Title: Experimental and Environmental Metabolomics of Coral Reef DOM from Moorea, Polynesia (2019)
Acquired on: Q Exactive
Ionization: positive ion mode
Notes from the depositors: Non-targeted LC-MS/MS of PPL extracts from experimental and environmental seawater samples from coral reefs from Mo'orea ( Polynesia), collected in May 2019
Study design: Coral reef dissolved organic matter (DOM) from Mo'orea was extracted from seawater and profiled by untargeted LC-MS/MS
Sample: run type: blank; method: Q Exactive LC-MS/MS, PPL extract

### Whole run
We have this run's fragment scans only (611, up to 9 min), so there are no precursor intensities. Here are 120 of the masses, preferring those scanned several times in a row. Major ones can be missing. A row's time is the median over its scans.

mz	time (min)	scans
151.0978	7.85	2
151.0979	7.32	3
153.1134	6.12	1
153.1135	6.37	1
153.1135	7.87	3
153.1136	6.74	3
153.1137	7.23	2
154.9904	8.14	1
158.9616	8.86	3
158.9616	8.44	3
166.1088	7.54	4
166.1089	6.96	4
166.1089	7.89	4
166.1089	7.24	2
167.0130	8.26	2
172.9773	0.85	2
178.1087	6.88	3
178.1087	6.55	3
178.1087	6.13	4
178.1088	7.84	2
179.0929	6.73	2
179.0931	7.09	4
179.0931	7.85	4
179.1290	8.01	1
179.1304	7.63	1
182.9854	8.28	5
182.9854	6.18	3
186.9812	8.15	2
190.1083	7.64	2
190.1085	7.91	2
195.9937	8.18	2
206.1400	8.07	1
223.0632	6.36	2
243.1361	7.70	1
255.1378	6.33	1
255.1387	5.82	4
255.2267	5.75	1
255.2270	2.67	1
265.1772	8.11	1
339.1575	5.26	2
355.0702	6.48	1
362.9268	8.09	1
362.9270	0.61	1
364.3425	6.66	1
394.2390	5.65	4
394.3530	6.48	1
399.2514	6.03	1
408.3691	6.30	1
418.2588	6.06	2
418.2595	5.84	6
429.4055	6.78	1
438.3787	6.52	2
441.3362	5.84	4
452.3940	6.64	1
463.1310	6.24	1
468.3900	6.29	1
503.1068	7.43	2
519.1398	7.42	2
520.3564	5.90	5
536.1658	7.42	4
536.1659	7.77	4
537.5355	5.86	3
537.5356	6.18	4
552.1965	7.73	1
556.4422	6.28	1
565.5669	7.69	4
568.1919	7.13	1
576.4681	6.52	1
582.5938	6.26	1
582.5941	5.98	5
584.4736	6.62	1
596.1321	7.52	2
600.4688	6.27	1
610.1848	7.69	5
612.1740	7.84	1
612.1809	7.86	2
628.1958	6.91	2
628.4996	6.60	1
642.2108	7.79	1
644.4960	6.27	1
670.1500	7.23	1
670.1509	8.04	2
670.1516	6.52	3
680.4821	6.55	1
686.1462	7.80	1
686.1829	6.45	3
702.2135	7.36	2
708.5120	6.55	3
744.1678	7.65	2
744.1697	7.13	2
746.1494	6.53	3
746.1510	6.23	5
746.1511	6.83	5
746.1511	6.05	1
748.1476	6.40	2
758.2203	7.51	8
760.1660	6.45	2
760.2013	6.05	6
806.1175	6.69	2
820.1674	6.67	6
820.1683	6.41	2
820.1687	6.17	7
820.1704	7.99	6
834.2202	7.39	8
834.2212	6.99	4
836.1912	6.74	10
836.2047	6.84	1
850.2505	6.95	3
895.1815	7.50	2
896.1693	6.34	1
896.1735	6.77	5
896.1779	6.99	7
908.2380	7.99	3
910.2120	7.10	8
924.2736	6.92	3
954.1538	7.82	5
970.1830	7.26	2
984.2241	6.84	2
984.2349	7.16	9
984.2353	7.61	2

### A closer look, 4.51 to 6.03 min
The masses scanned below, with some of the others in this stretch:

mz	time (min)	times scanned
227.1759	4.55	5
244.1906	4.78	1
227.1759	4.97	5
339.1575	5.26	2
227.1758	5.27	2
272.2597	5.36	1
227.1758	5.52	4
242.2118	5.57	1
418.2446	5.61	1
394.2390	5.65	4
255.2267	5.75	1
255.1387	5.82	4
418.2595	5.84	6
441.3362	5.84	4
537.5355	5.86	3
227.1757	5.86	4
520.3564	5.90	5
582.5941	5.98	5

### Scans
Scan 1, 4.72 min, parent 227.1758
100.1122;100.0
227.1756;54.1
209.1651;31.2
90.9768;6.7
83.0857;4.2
The ion is C12H23N2O2+. Confidence 1.00.
Peak formulas, by exact mass:
- 83.0857 C6H11+
- 100.1122 C6H14N+
- 209.1651 C12H21N2O+ loss of H2O
- 227.1756 precursor

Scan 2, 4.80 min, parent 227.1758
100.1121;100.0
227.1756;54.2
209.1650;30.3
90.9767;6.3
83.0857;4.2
The ion is C12H23N2O2+. Confidence 1.00.
Peak formulas, by exact mass:
- 83.0857 C6H11+
- 100.1121 C6H14N+
- 209.1650 C12H21N2O+ loss of H2O
- 227.1756 precursor

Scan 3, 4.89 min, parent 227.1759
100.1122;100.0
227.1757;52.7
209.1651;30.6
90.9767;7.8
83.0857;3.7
The ion is C12H23N2O2+. Confidence 1.00.
Peak formulas, by exact mass:
- 100.1122 C6H14N+
- 209.1651 C12H21N2O+ loss of H2O
- 227.1757 precursor

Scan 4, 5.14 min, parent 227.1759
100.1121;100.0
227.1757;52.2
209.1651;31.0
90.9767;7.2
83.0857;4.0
The ion is C12H23N2O2+. Confidence 1.00.
Peak formulas, by exact mass:
- 100.1121 C6H14N+
- 209.1651 C12H21N2O+ loss of H2O
- 227.1757 precursor

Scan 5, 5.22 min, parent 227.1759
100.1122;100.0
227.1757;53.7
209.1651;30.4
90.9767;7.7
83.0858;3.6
The ion is C12H23N2O2+. Confidence 1.00.
Peak formulas, by exact mass:
- 100.1122 C6H14N+
- 209.1651 C12H21N2O+ loss of H2O
- 227.1757 precursor

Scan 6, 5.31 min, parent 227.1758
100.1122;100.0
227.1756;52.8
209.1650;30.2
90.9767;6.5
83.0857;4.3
The ion is C12H23N2O2+. Confidence 1.00.
Peak formulas, by exact mass:
- 83.0857 C6H11+
- 100.1122 C6H14N+
- 209.1650 C12H21N2O+ loss of H2O
- 227.1756 precursor

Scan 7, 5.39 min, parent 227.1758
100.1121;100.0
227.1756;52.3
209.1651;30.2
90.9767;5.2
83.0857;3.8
The ion is C12H23N2O2+. Confidence 1.00.
Peak formulas, by exact mass:
- 100.1121 C6H14N+
- 209.1651 C12H21N2O+ loss of H2O
- 227.1756 precursor

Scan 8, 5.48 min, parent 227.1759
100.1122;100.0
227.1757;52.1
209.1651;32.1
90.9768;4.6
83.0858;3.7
The ion is C12H23N2O2+. Confidence 1.00.
Peak formulas, by exact mass:
- 100.1122 C6H14N+
- 209.1651 C12H21N2O+ loss of H2O
- 227.1757 precursor

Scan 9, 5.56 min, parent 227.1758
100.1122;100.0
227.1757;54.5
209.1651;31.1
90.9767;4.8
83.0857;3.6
The ion is C12H23N2O2+. Confidence 1.00.
Peak formulas, by exact mass:
- 100.1122 C6H14N+
- 209.1651 C12H21N2O+ loss of H2O
- 227.1757 precursor

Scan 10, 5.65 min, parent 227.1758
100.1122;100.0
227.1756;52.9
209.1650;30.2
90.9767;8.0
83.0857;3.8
The ion is C12H23N2O2+. Confidence 1.00.
Peak formulas, by exact mass:
- 100.1122 C6H14N+
- 209.1650 C12H21N2O+ loss of H2O
- 227.1756 precursor

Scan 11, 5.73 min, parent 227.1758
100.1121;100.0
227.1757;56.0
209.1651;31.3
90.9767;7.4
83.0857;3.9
The ion is C12H23N2O2+. Confidence 1.00.
Peak formulas, by exact mass:
- 100.1121 C6H14N+
- 209.1651 C12H21N2O+ loss of H2O
- 227.1757 precursor

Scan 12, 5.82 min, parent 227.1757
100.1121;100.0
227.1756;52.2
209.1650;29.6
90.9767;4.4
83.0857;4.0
The ion is C12H23N2O2+. Confidence 1.00.
Peak formulas, by exact mass:
- 100.1121 C6H14N+
- 209.1650 C12H21N2O+ loss of H2O
- 227.1756 precursor

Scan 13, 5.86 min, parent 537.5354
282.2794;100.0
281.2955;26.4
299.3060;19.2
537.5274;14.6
[M+H]+ of C34H68N2O2; probably N-[2-(hexadecanoylamino)ethyl]hexadecanamide, CCCCCCCCCCCCCCCC(=O)NCCNC(=O)CCCCCCCCCCCCCCC or a near isomer. Confidence 0.73. Class: Fatty Acyls.
Peak formulas, by exact mass:
- 281.2955 C18H37N2+
- 282.2794 C18H36NO+
- 299.3060 C18H39N2O+

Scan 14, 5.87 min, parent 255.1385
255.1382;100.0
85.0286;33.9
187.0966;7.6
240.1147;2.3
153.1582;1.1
Tentative composition C17H19O2+. Confidence 0.60.
Peak formulas, by exact mass:
- 85.0286 C4H5O2+
- 255.1382 precursor

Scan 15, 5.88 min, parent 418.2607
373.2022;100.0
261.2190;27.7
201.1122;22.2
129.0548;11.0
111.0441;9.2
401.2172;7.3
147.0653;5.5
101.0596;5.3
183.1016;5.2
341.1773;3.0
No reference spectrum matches. Formula: undetermined. Neutral losses: C2H7N to 373.2022. By mass alone: 147.0653 C6H11O4+, 129.0548 C6H9O3+, 111.0441 C6H7O2+, 101.0596 C5H9O2+.

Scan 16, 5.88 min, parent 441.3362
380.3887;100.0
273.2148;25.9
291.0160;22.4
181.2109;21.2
Tentative composition C29H45O3+.

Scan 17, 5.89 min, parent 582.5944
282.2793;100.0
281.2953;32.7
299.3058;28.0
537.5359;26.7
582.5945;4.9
Tentatively N-[2-(hexadecanoylamino)ethyl]octadecanamide, CCCCCCCCCCCCCCCCCC(=O)NCCNC(=O)CCCCCCCCCCCCCCC or a related isomer (C36H72N2O2, [M+NH4]+). Confidence 0.65.
Peak formulas, by exact mass:
- 281.2953 C18H37N2+
- 282.2793 C18H36NO+
- 299.3058 C18H39N2O+
- 537.5359 C34H69N2O2+ loss of C2H7N
- 582.5945 precursor

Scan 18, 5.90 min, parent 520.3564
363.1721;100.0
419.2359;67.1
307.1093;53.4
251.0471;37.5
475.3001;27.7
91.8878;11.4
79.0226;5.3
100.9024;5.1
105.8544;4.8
[M+NH4]+ of C30H47O4P; best candidate, uncertain: bis(2,4-ditert-butylphenyl) ethyl phosphate, CCOP(=O)(Oc1ccc(C(C)(C)C)cc1C(C)(C)C)Oc1ccc(C(C)(C)C)cc1C(C)(C)C. Confidence 0.64.
Peak formulas, by exact mass:
- 251.0471 C12H12O4P+
- 307.1093 C16H20O4P+
- 363.1721 C20H28O4P+
- 419.2359 C24H36O4P+
Ranked candidates for C30H47O4P [M+NH4]+:
- 64% bis(2,4-ditert-butylphenyl) ethyl phosphate, CCOP(=O)(Oc1ccc(C(C)(C)C)cc1C(C)(C)C)Oc1ccc(C(C)(C)C)cc1C(C)(C)C
- 36% something else

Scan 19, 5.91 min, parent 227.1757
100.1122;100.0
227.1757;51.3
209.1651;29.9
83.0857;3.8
The ion is C12H23N2O2+. Confidence 1.00.
Peak formulas, by exact mass:
- 100.1122 C6H14N+
- 209.1651 C12H21N2O+ loss of H2O
- 227.1757 precursor

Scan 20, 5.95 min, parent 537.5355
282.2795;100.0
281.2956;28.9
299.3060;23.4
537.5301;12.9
[M+H]+ of C34H68N2O2; probably N-[2-(hexadecanoylamino)ethyl]hexadecanamide, CCCCCCCCCCCCCCCC(=O)NCCNC(=O)CCCCCCCCCCCCCCC or a near isomer. Confidence 0.73. Class: Fatty Acyls.
Peak formulas, by exact mass:
- 281.2956 C18H37N2+
- 282.2795 C18H36NO+
- 299.3060 C18H39N2O+
- 537.5301 precursor

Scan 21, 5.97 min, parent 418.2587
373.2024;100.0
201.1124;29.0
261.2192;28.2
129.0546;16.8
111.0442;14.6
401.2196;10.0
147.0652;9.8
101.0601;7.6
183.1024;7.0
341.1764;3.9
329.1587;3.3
Tentative composition C24H36NO5+. This ion alone may not settle the call. Confidence 0.59.
Peak formulas, by exact mass:
- 101.0601 C5H9O2+
- 111.0442 C6H7O2+
- 129.0546 C6H9O3+
- 147.0652 C6H11O4+
- 183.1024 C10H15O3+
- 201.1124 C10H17O4+
- 373.2024 C22H29O5+ loss of C2H7N

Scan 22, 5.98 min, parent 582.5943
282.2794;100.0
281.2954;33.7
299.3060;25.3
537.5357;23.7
Tentatively N-[2-(hexadecanoylamino)ethyl]octadecanamide, CCCCCCCCCCCCCCCCCC(=O)NCCNC(=O)CCCCCCCCCCCCCCC or a related isomer (C36H72N2O2, [M+NH4]+). Confidence 0.65.
Peak formulas, by exact mass:
- 281.2954 C18H37N2+
- 282.2794 C18H36NO+
- 299.3060 C18H39N2O+
- 537.5357 C34H69N2O2+ loss of C2H7N

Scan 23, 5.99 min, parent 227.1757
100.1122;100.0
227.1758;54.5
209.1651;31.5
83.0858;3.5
[M+H]+ of C12H22N2O2; best candidate, uncertain: 1,8-diazacyclotetradecane-2,7-dione, O=C1CCCCC(=O)NCCCCCCN1. Confidence 0.65.
Peak formulas, by exact mass:
- 100.1122 C6H14N+
- 209.1651 C12H21N2O+ loss of H2O
- 227.1758 precursor
Ranked candidates for C12H22N2O2 [M+H]+:
- 65% 1,8-diazacyclotetradecane-2,7-dione, O=C1CCCCC(=O)NCCCCCCN1
- 35% something else

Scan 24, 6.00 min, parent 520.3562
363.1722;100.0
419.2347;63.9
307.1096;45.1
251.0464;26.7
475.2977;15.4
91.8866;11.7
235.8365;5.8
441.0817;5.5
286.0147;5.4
[M+NH4]+ of C30H47O4P; best candidate, uncertain: bis(2,4-ditert-butylphenyl) ethyl phosphate, CCOP(=O)(Oc1ccc(C(C)(C)C)cc1C(C)(C)C)Oc1ccc(C(C)(C)C)cc1C(C)(C)C. Confidence 0.64.
Peak formulas, by exact mass:
- 251.0464 C12H12O4P+
- 307.1096 C16H20O4P+
- 363.1722 C20H28O4P+
- 419.2347 C24H36O4P+
- 475.2977 C28H44O4P+ loss of C2H7N
Ranked candidates for C30H47O4P [M+NH4]+:
- 64% bis(2,4-ditert-butylphenyl) ethyl phosphate, CCOP(=O)(Oc1ccc(C(C)(C)C)cc1C(C)(C)C)Oc1ccc(C(C)(C)C)cc1C(C)(C)C
- 36% something else

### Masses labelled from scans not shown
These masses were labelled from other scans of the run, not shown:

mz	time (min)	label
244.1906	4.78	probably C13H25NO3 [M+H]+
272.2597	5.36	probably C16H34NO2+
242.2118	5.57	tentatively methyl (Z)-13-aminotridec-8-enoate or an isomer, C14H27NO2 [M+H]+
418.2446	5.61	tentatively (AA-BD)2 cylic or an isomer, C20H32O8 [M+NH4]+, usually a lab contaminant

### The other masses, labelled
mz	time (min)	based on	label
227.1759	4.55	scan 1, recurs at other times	C12H23N2O2+ (perhaps background, or a peak's tail)
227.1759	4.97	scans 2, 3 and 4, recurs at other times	C12H23N2O2+ (perhaps background, or a peak's tail)
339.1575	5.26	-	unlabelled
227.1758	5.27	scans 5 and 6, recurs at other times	C12H23N2O2+ (perhaps background, or a peak's tail)
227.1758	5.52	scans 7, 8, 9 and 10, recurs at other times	C12H23N2O2+ (perhaps background, or a peak's tail)
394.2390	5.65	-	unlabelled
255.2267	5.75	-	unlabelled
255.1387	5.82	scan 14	tentatively C17H19O2+
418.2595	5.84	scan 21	tentatively C24H36NO5+
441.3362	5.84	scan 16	tentatively C29H45O3+
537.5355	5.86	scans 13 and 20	likely N-[2-(hexadecanoylamino)ethyl]hexadecanamide or an isomer, C34H68N2O2 [M+H]+, usually a lab contaminant
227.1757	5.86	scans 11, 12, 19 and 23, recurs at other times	tentatively 1,8-diazacyclotetradecane-2,7-dione, C12H22N2O2 [M+H]+, usually a lab contaminant (perhaps background, or a peak's tail)
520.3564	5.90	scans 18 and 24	tentatively bis(2,4-ditert-butylphenyl) ethyl phosphate, C30H47O4P [M+NH4]+, usually a lab contaminant
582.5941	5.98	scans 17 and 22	tentatively N-[2-(hexadecanoylamino)ethyl]octadecanamide or an isomer, C36H72N2O2 [M+NH4]+, usually a lab contaminant